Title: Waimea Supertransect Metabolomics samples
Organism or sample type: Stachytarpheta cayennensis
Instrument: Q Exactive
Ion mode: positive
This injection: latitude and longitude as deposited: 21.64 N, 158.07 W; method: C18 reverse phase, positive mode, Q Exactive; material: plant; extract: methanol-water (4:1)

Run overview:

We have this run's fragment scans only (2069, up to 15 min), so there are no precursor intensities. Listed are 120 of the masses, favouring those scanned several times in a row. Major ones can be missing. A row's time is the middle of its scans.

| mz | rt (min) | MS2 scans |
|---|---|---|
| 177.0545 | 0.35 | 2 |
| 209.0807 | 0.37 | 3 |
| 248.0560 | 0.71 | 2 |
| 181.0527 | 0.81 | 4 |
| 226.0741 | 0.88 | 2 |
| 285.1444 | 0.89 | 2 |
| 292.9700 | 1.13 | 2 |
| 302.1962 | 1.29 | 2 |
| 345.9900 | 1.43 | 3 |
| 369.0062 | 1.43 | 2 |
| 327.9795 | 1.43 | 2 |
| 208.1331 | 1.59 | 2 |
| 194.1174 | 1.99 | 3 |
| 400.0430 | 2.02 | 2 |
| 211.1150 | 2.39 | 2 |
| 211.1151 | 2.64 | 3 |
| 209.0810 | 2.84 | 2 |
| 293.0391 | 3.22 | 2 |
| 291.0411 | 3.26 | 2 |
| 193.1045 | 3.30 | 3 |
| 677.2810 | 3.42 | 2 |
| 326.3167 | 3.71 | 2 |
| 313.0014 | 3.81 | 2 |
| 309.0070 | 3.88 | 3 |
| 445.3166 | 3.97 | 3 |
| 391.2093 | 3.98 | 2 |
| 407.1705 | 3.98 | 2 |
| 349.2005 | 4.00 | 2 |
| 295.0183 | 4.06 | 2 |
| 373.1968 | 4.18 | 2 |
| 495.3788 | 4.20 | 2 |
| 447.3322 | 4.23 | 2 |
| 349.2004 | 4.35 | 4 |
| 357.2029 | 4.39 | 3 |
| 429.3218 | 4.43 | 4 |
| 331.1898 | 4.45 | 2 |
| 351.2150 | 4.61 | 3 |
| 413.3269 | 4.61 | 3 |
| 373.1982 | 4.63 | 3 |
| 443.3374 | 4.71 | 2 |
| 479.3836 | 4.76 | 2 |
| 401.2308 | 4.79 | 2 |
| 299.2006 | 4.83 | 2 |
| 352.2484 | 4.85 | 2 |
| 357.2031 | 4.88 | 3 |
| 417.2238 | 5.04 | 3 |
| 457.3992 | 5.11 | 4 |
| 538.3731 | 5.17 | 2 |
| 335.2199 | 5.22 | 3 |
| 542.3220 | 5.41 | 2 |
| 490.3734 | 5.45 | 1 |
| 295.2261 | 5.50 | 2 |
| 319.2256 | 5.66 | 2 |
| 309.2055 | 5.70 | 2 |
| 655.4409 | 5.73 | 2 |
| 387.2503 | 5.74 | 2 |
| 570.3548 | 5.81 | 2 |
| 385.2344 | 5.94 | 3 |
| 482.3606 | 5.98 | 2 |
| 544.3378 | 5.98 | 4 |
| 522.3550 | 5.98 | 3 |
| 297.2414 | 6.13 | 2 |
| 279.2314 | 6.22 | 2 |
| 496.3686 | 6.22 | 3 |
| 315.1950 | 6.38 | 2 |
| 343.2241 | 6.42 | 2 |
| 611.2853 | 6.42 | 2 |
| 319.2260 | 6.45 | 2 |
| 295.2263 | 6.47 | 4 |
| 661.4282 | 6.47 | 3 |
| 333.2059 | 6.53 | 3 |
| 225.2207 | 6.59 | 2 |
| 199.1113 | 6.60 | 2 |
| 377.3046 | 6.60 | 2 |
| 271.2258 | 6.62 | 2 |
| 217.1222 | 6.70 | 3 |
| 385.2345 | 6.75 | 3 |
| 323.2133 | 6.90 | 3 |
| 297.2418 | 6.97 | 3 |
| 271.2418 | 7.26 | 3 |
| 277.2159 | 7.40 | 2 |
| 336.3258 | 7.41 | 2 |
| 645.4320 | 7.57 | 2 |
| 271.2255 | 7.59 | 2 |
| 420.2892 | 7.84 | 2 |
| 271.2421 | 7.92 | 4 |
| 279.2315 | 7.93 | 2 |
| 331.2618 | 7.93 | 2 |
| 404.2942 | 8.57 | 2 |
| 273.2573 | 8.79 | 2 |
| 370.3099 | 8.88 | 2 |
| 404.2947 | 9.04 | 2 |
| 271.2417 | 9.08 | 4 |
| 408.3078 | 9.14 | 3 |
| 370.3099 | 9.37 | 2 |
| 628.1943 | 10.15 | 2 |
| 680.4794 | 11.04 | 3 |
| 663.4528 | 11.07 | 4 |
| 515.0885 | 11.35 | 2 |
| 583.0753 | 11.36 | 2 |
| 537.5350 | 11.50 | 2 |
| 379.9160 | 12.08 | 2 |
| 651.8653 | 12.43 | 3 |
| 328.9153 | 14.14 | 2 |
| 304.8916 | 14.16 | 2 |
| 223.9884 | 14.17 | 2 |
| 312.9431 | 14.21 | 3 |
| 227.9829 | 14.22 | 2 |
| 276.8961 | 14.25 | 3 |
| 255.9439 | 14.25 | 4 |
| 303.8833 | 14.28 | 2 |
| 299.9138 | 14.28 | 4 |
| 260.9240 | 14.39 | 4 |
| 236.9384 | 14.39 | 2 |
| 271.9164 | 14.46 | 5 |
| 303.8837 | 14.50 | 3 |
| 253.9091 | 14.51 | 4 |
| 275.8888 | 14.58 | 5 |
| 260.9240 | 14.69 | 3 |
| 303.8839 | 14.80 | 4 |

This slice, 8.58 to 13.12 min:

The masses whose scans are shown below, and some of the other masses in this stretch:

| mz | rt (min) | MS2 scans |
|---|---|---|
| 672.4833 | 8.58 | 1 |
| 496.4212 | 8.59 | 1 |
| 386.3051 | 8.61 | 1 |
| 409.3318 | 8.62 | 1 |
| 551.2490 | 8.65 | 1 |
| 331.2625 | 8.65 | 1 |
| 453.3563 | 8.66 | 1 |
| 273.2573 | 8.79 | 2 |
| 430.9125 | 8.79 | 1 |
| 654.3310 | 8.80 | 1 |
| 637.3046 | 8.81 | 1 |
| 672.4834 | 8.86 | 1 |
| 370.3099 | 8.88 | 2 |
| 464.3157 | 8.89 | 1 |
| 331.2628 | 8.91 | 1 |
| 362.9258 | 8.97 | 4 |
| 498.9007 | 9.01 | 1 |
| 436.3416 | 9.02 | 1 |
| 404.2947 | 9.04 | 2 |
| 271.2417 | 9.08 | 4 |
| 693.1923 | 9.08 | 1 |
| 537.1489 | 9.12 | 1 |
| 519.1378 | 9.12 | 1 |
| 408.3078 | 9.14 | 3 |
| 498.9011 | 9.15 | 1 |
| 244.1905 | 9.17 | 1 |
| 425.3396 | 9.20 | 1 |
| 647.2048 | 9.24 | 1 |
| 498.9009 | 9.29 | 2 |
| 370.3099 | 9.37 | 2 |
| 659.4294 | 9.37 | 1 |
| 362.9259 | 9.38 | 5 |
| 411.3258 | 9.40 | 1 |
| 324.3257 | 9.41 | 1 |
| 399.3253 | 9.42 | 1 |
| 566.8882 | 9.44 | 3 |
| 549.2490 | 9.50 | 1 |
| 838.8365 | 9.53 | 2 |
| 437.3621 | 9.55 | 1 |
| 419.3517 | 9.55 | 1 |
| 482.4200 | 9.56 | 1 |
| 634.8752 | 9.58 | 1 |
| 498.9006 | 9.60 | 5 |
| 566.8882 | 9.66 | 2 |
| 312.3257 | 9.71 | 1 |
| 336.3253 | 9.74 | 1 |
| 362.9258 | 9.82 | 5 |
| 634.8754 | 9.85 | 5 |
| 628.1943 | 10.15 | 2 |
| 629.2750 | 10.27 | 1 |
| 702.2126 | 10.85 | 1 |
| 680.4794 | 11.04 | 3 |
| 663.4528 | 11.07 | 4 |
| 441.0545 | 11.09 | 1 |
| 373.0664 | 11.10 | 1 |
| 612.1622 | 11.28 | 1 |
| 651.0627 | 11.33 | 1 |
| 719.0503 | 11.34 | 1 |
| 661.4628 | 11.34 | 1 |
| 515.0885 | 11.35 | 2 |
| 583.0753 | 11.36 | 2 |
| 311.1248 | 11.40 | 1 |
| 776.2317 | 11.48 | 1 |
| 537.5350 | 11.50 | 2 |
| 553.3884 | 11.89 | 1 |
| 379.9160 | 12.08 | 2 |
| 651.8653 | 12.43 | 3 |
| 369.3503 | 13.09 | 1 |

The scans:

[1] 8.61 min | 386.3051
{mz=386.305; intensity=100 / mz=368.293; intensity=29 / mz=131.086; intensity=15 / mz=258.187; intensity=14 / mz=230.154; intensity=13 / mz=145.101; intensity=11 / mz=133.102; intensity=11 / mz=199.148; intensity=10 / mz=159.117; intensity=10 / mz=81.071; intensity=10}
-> Composition C25H40NO2+; not identified further.
Peak assignments:
81.071 C6H9+
131.086 C10H11+
133.102 C10H13+
145.101 C11H13+
159.117 C12H15+
199.148 C15H19+ loss of C10H21NO2
230.154 C15H20NO+ loss of C10H20O
386.305 precursor

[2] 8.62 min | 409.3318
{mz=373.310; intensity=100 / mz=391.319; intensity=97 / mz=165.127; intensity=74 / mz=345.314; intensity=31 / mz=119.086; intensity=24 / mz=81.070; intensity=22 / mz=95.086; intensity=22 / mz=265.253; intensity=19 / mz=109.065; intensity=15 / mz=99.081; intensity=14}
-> Best ion formula, uncertain: C25H45O4+.
Peak assignments:
81.070 C6H9+
95.086 C7H11+
99.081 C6H11O+
109.065 C7H9O+
119.086 C9H11+
165.127 C11H17O+
265.253 C18H33O+ loss of C7H12O3
345.314 C24H41O+ loss of CH2O2 + H2O
373.310 C25H41O2+ loss of 2 H2O

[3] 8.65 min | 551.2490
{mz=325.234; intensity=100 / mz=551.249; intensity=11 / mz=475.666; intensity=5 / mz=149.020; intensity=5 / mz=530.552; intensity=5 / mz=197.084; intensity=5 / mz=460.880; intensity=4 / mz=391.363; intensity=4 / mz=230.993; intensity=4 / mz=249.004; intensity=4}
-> Likely the lipid SQMG 14:0 (C23H44O11S, [M+Na]+).
Peak assignments:
197.084 C7H17O4S+
249.004 C6H10NaO7S+
325.234 C17H34NaO4+
551.249 precursor

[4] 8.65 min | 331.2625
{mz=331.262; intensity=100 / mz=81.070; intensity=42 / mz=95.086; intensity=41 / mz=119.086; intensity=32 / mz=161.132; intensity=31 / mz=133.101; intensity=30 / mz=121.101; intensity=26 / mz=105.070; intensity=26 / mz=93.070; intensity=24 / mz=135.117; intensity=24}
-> Tentatively the lipid FA 22:4;O (C22H36O3, [M+H-H2O]+).
Peak assignments:
81.070 C6H9+
93.070 C7H9+
95.086 C7H11+
105.070 C8H9+
119.086 C9H11+
121.101 C9H13+
133.101 C10H13+ loss of C12H22O2
135.117 C10H15+ loss of C12H20O2
161.132 C12H17+ loss of C10H18O2
331.262 precursor

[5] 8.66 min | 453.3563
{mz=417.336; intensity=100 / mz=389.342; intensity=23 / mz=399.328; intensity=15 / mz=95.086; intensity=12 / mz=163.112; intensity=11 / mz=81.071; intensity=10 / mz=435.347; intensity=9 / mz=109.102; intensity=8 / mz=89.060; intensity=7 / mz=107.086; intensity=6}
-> Composition C27H49O5+; not identified further.
Peak assignments:
81.071 C6H9+
95.086 C7H11+
107.086 C8H11+
109.102 C8H13+
163.112 C11H15O+
389.342 C26H45O2+ loss of CH2O2 + H2O
417.336 C27H45O3+ loss of 2 H2O
435.347 C27H47O4+ loss of H2O

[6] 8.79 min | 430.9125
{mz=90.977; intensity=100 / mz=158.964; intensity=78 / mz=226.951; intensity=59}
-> Likely salt cluster ion.

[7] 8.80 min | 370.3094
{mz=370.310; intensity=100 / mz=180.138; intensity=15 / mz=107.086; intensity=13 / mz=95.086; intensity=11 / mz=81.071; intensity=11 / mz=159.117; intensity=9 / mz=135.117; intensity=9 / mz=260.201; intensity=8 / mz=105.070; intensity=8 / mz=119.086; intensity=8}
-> Best ion formula, uncertain: C25H40NO+.
Peak assignments:
81.071 C6H9+
95.086 C7H11+
105.070 C8H9+
107.086 C8H11+
119.086 C9H11+
135.117 C10H15+
159.117 C12H15+
180.138 C11H18NO+ loss of C14H22
260.201 C17H26NO+ loss of C8H14
370.310 precursor

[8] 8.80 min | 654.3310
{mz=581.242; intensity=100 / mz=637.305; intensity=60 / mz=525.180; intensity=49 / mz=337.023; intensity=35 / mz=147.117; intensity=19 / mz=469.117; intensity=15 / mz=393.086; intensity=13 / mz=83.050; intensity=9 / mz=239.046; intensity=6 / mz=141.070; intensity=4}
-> Tentatively CC(C)(C)c1ccc(OP2(=O)OCC3(CO2)COP(=O)(Oc2ccc(C(C)(C)C)cc2C(C)(C)C)OC3)c(C(C)(C)C)c1 (C33H50O8P2, [M+NH4]+). Class: Organic phosphoric acids and derivatives.
Chance of each structure for C33H50O8P2 [M+NH4]+:
CC(C)(C)c1ccc(OP2(=O)OCC3(CO2)COP(=O)(Oc2ccc(C(C)(C)C)cc2C(C)(C)C)OC3)c(C(C)(C)C)c1, p=66%
other, p=34%
Peak assignments:
83.050 C5H7O+
147.117 C11H15+
239.046 C11H12O4P+
337.023 C11H15O8P2+
393.086 C15H23O8P2+
469.117 C21H27O8P2+ loss of C12H27N
525.180 C25H35O8P2+ loss of C8H19N
581.242 C29H43O8P2+ loss of C4H11N
637.305 C33H51O8P2+ loss of NH3

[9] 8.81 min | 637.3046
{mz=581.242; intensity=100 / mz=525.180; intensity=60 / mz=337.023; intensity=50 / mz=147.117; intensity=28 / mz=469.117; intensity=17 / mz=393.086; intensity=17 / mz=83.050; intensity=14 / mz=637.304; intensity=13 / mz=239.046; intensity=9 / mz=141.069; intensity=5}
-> Appears at about the same time as scan 8, and the two masses fit one molecule, C33H50O8P2, as [M+NH4]+ there and [M+H]+ here. Tentatively CC(C)(C)c1ccc(OP2(=O)OCC3(CO2)COP(=O)(Oc2ccc(C(C)(C)C)cc2C(C)(C)C)OC3)c(C(C)(C)C)c1 (C33H50O8P2, [M+H]+).
Chance of each structure for C33H50O8P2 [M+H]+:
CC(C)(C)c1ccc(OP2(=O)OCC3(CO2)COP(=O)(Oc2ccc(C(C)(C)C)cc2C(C)(C)C)OC3)c(C(C)(C)C)c1, p=64%
other, p=36%
Peak assignments:
83.050 C5H7O+
141.069 C11H9+
147.117 C11H15+
239.046 C11H12O4P+
337.023 C11H15O8P2+
393.086 C15H23O8P2+
469.117 C21H27O8P2+ loss of C12H24
525.180 C25H35O8P2+ loss of C8H16
581.242 C29H43O8P2+ loss of C4H8
637.304 precursor

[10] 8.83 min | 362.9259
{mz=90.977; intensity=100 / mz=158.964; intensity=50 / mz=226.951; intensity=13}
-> Likely salt cluster ion.

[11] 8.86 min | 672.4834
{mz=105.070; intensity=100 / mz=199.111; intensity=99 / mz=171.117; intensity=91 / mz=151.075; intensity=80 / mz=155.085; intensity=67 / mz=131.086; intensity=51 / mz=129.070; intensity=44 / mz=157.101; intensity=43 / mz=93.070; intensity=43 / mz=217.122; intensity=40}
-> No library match. Tentative formulas, best first: C40H66NO7+, score 0.74. If right, neutral C40H65NO7, [M+H]+. If C40H66NO7+: fragment formulas: 217.122 C14H17O2+, 199.111 C14H15O+, 171.117 C13H15+, 157.101 C12H13+, 155.085 C12H11+, 151.075 C9H11O2+, 131.086 C10H11+, 129.070 C10H9+, 105.070 C8H9+, 93.070 C7H9+.

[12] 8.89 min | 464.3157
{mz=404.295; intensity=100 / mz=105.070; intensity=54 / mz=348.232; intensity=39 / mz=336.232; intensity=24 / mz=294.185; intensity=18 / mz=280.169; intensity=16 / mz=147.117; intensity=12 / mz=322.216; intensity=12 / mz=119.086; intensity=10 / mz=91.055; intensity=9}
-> C30H42NO3+; most likely C30H41NO3 as [M+H]+. No structure assigned.
Peak assignments:
91.055 C7H7+
105.070 C8H9+
119.086 C9H11+
147.117 C11H15+
280.169 C19H22NO+ loss of C11H20O2
294.185 C20H24NO+ loss of C10H18O2
322.216 C22H28NO+ loss of C8H14O2
336.232 C23H30NO+ loss of C7H12O2
348.232 C24H30NO+ loss of C6H12O2
404.295 C28H38NO+ loss of C2H4O2

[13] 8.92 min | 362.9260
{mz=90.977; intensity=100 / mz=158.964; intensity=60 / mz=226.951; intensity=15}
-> Likely salt cluster ion.

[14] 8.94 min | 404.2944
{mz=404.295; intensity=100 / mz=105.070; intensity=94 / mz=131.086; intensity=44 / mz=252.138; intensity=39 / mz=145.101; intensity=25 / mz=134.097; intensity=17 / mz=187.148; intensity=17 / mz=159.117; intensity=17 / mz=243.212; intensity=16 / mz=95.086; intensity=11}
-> Best ion formula, uncertain: C28H38NO+.
Peak assignments:
95.086 C7H11+
105.070 C8H9+
131.086 C10H11+
134.097 C9H12N+
145.101 C11H13+
159.117 C12H15+
187.148 C14H19+
243.212 C18H27+ loss of C10H11NO
252.138 C17H18NO+ loss of C11H20
404.295 precursor

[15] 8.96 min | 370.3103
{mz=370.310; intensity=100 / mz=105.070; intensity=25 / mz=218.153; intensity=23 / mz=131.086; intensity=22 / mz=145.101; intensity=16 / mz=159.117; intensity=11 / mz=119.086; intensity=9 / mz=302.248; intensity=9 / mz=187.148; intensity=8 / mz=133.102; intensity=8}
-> Composition C25H40NO+; not identified further.
Peak assignments:
105.070 C8H9+
119.086 C9H11+
131.086 C10H11+
133.102 C10H13+
145.101 C11H13+
159.117 C12H15+
187.148 C14H19+ loss of C11H21NO
218.153 C14H20NO+ loss of C11H20
302.248 C20H32NO+ loss of C5H8
370.310 precursor

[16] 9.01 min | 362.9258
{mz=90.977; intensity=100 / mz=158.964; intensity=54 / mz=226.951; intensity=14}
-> Likely salt cluster ion.

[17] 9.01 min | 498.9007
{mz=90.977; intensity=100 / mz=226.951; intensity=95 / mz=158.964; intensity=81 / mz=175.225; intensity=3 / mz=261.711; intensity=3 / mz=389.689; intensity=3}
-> Likely salt cluster ion.

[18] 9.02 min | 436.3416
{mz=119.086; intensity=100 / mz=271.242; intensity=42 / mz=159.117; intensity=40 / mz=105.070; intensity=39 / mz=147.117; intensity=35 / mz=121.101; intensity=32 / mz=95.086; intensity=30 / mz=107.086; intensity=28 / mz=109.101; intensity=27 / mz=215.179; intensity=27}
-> Composition C26H46NO4+; not identified further. Class: Prenol lipids.
Peak assignments:
95.086 C7H11+
105.070 C8H9+
107.086 C8H11+
109.101 C8H13+
119.086 C9H11+
121.101 C9H13+
147.117 C11H15+
159.117 C12H15+
215.179 C16H23+
271.242 C20H31+ loss of C6H15NO4

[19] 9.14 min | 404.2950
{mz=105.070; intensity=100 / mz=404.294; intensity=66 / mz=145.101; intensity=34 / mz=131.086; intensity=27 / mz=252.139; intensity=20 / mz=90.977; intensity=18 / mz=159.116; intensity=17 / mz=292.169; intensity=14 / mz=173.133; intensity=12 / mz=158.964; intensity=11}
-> Best ion formula, uncertain: C28H38NO+.
Peak assignments:
105.070 C8H9+
131.086 C10H11+
145.101 C11H13+
159.116 C12H15+
173.133 C13H17+
252.139 C17H18NO+ loss of C11H20
292.169 C20H22NO+ loss of C8H16
404.294 precursor

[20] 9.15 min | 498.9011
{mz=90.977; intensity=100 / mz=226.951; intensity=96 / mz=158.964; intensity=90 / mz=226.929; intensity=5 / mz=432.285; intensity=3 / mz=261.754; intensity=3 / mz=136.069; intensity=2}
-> Likely salt cluster ion.

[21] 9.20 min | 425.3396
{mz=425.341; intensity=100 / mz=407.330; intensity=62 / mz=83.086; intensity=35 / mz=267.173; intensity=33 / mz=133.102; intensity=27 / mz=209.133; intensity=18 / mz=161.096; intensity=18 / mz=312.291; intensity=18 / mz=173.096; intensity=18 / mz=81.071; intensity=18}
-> Best ion formula, uncertain: C29H45O2+. A better scan would help confirm this.
Peak assignments:
81.071 C6H9+
83.086 C6H11+
133.102 C10H13+
161.096 C11H13O+
173.096 C12H13O+
209.133 C16H17+
407.330 C29H43O+ loss of H2O
425.341 precursor

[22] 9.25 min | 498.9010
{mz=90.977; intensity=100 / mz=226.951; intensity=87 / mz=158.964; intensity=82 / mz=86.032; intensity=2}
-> Likely salt cluster ion.

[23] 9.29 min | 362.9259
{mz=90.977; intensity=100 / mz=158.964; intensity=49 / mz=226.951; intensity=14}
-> Likely salt cluster ion.

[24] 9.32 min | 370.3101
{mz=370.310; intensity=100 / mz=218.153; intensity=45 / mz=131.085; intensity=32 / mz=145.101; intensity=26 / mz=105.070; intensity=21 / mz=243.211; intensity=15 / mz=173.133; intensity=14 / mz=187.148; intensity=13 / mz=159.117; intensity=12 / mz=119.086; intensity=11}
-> Composition C25H40NO+; not identified further.
Peak assignments:
105.070 C8H9+
119.086 C9H11+
131.085 C10H11+
145.101 C11H13+
159.117 C12H15+
173.133 C13H17+ loss of C12H23NO
187.148 C14H19+ loss of C11H21NO
218.153 C14H20NO+ loss of C11H20
243.211 C18H27+ loss of C7H13NO
370.310 precursor

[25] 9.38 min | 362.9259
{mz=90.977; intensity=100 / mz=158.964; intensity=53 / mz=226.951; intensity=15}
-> Likely salt cluster ion.

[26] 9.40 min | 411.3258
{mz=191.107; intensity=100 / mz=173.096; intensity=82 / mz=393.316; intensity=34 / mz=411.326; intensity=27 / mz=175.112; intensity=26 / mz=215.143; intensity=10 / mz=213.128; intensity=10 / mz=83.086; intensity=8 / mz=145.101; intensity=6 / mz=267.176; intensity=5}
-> Composition C28H43O2+; not identified further. Class: Steroids and steroid derivatives.
Peak assignments:
83.086 C6H11+
145.101 C11H13+
173.096 C12H13O+
175.112 C12H15O+
191.107 C12H15O2+
213.128 C15H17O+ loss of C13H26O
215.143 C15H19O+ loss of C13H24O
393.316 C28H41O+ loss of H2O
411.326 precursor

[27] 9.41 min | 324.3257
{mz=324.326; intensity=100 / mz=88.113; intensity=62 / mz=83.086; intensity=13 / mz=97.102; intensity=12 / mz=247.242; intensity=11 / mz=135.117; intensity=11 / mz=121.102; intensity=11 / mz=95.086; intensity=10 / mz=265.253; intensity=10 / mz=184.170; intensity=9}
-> Composition C21H42NO+; not identified further.
Peak assignments:
83.086 C6H11+
88.113 C5H14N+
95.086 C7H11+
97.102 C7H13+
121.102 C9H13+
135.117 C10H15+
184.170 C11H22NO+ loss of C10H20
247.242 C18H31+
265.253 C18H33O+ loss of C3H9N
324.326 precursor

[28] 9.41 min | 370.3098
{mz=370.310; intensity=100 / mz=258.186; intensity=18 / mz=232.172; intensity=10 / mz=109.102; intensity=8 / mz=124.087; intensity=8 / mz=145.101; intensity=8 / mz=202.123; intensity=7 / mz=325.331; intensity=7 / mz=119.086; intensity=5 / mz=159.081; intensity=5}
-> Best ion formula, uncertain: C25H40NO+.
Peak assignments:
109.102 C8H13+
119.086 C9H11+
145.101 C11H13+
159.081 C11H11O+
202.123 C13H16NO+ loss of C12H24
258.186 C17H24NO+ loss of C8H16
370.310 precursor

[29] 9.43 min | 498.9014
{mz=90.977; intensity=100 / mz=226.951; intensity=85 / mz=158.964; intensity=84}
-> Likely salt cluster ion.

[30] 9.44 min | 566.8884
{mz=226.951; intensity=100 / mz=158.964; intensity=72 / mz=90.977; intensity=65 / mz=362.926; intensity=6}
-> Likely salt cluster ion.

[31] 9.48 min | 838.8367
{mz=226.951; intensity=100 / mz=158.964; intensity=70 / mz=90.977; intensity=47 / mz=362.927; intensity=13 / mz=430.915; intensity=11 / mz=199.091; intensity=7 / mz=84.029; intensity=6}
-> Likely salt cluster ion. A better scan would help confirm this.

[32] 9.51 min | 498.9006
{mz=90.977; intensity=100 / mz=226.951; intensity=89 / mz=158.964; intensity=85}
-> Likely salt cluster ion.

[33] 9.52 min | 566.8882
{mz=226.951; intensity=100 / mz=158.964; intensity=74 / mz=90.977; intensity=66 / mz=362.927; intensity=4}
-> Likely salt cluster ion.

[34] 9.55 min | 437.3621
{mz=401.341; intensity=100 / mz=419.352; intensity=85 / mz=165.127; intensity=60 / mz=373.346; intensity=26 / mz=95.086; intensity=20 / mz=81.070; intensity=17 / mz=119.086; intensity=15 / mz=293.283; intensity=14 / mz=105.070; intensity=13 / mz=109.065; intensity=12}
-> Composition C27H49O4+; not identified further.
Peak assignments:
81.070 C6H9+
95.086 C7H11+
105.070 C8H9+
109.065 C7H9O+
119.086 C9H11+
165.127 C11H17O+
293.283 C20H37O+ loss of C7H12O3
373.346 C26H45O+ loss of CH2O2 + H2O
401.341 C27H45O2+ loss of 2 H2O
419.352 C27H47O3+ loss of H2O

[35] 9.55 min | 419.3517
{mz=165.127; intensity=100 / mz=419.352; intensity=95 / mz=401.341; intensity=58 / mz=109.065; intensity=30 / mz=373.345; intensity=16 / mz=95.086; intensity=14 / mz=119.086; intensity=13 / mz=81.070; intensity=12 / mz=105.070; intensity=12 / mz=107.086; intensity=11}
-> Composition C27H47O3+; not identified further.
Peak assignments:
81.070 C6H9+
95.086 C7H11+
105.070 C8H9+
107.086 C8H11+
109.065 C7H9O+
119.086 C9H11+
165.127 C11H17O+
401.341 C27H45O2+ loss of H2O
419.352 precursor

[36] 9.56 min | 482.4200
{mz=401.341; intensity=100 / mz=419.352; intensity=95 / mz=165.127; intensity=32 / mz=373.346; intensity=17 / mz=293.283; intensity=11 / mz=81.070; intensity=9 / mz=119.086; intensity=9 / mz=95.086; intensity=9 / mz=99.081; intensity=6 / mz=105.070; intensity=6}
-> The ion is best explained as C29H56NO4+.
Peak assignments:
81.070 C6H9+
95.086 C7H11+
99.081 C6H11O+
105.070 C8H9+
119.086 C9H11+
165.127 C11H17O+
373.346 C26H45O+
401.341 C27H45O2+
419.352 C27H47O3+

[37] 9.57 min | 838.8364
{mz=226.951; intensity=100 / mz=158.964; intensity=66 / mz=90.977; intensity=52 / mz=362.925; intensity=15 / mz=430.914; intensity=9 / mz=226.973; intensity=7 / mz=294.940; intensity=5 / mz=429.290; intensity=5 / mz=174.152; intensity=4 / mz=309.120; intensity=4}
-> Likely salt cluster ion. A better scan would help confirm this.

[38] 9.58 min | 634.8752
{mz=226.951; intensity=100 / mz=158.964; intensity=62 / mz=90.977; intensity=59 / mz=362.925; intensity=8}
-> Likely salt cluster ion.

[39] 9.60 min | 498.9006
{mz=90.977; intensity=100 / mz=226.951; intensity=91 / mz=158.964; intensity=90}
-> Likely salt cluster ion.

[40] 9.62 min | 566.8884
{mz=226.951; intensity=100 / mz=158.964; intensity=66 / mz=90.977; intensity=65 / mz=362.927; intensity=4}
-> Likely salt cluster ion.

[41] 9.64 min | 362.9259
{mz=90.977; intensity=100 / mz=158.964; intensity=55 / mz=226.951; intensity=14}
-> Likely salt cluster ion.

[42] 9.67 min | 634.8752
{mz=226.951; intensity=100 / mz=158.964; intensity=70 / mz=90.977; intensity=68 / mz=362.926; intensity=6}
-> Likely salt cluster ion.

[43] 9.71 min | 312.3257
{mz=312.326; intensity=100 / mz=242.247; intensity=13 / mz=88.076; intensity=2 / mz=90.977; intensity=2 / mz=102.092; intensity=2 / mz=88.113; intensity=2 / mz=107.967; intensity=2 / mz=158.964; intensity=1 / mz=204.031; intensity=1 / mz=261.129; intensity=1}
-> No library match. Tentative formulas, best first: C20H42NO+, score 0.85. If right, neutral C20H41NO, [M+H]+. If C20H42NO+: assigned product ions: 242.247 C15H32NO+, 102.092 C5H12NO+, 88.113 C5H14N+, 88.076 C4H10NO+.

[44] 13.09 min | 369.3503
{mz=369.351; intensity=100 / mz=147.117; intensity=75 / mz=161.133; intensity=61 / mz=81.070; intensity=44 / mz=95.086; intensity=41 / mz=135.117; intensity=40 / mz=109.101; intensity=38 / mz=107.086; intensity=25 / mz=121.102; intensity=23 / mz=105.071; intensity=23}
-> Composition C27H45+; not identified further. Class: Steroids and steroid derivatives.
Peak assignments:
81.070 C6H9+
95.086 C7H11+
105.071 C8H9+
107.086 C8H11+
109.101 C8H13+
121.102 C9H13+
135.117 C10H15+
147.117 C11H15+
161.133 C12H17+
369.351 precursor

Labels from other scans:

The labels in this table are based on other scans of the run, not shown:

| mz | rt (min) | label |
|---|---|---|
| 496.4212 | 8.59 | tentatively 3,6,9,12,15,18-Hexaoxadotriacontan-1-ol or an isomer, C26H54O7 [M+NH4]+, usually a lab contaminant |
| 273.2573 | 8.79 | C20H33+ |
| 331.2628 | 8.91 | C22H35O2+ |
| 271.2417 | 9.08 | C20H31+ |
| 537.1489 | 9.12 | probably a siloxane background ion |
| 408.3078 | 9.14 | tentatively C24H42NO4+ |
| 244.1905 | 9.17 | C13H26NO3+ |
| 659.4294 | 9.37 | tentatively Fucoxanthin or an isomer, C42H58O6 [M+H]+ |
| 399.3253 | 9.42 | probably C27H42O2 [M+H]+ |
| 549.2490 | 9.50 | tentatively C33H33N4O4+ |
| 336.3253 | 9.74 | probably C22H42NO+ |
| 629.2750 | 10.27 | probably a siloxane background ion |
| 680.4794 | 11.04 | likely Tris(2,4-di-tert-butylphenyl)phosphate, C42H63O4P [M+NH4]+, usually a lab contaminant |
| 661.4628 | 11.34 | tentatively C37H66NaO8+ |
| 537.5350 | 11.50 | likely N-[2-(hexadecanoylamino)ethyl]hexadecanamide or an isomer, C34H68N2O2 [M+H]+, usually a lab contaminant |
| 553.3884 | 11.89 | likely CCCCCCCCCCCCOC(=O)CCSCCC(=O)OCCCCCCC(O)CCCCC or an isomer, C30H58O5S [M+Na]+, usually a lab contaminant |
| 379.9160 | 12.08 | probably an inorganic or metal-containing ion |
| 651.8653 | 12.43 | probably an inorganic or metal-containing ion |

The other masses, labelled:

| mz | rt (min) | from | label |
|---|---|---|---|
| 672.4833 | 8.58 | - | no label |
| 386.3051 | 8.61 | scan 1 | C25H40NO2+ |
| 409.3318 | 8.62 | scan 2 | tentatively C25H45O4+ |
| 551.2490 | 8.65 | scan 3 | likely SQMG 14:0, C23H44O11S [M+Na]+ |
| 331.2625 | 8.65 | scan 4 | tentatively FA 22:4;O, C22H36O3 [M+H-H2O]+ |
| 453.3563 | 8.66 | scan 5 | C27H49O5+ |
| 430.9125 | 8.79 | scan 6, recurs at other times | probably a salt cluster ion (perhaps background, or a peak's tail) |
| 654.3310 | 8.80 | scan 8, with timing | probably [M+NH4]+ of the molecule that gives 637.3046 (C33H50O8P2), usually a lab contaminant |
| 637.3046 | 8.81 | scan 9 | tentatively CC(C)(C)c1ccc(OP2(=O)OCC3(CO2)COP(=O)(Oc2ccc(C(C)(C)C)cc2C(C)(C)C)OC3)c(C(C)(C)C)c1, C33H50O8P2 [M+H]+, usually a lab contaminant |
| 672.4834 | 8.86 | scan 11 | no label |
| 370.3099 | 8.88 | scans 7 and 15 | tentatively C25H40NO+ |
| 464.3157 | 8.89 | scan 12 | probably C30H41NO3 [M+H]+ |
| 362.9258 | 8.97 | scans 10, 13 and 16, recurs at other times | probably a salt cluster ion (perhaps background, or a peak's tail) |
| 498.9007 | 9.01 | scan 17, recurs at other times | probably a salt cluster ion (perhaps background, or a peak's tail) |
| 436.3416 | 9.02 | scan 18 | C26H46NO4+ |
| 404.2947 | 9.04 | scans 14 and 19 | tentatively C28H38NO+ |
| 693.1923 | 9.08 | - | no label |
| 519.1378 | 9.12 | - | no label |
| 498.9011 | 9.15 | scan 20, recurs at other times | probably a salt cluster ion (perhaps background, or a peak's tail) |
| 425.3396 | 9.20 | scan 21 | tentatively C29H45O2+ |
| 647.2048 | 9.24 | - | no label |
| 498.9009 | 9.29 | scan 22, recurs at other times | probably a salt cluster ion (perhaps background, or a peak's tail) |
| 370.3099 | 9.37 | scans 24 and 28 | C25H40NO+ |
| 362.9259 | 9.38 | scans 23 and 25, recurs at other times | probably a salt cluster ion (perhaps background, or a peak's tail) |
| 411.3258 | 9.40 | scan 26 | C28H43O2+ |
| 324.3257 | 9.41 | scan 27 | C21H42NO+ |
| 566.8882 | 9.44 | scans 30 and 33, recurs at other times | probably a salt cluster ion (perhaps background, or a peak's tail) |
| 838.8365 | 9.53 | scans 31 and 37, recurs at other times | probably a salt cluster ion (perhaps background, or a peak's tail) |
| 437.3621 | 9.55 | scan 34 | C27H49O4+ |
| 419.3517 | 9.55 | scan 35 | C27H47O3+ |
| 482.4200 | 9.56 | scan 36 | C29H56NO4+ |
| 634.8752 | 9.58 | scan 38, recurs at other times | probably a salt cluster ion (perhaps background, or a peak's tail) |
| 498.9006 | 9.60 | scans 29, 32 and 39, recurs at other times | probably a salt cluster ion (perhaps background, or a peak's tail) |
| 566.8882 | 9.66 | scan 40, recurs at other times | probably a salt cluster ion (perhaps background, or a peak's tail) |
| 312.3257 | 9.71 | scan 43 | no label |
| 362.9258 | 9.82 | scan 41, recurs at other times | probably a salt cluster ion (perhaps background, or a peak's tail) |
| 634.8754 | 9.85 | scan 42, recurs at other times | probably a salt cluster ion (perhaps background, or a peak's tail) |
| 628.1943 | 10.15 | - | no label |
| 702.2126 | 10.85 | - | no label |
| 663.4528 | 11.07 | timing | probably [M+H]+ of the molecule that gives 680.4794 (likely Tris(2,4-di-tert-butylphenyl)phosphate), usually a lab contaminant |
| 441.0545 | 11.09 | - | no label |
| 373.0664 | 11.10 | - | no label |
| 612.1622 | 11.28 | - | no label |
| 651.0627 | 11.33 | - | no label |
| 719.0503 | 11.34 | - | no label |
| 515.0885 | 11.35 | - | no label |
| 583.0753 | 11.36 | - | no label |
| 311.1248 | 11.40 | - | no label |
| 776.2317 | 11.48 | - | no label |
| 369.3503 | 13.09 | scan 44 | C27H45+ |

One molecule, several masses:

- At 8.81 min, 2 masses probably come from one molecule, tentatively CC(C)(C)c1ccc(OP2(=O)OCC3(CO2)COP(=O)(Oc2ccc(C(C)(C)C)cc2C(C)(C)C)OC3)c(C(C)(C)C)c1 (C33H50O8P2), usually a lab contaminant: 637.3046 [M+H]+ and 654.3310 [M+NH4]+.
- At 11.04 min, 2 masses probably come from one molecule, likely Tris(2,4-di-tert-butylphenyl)phosphate (C42H63O4P), usually a lab contaminant: 680.4794 [M+NH4]+ and 663.4528 [M+H]+.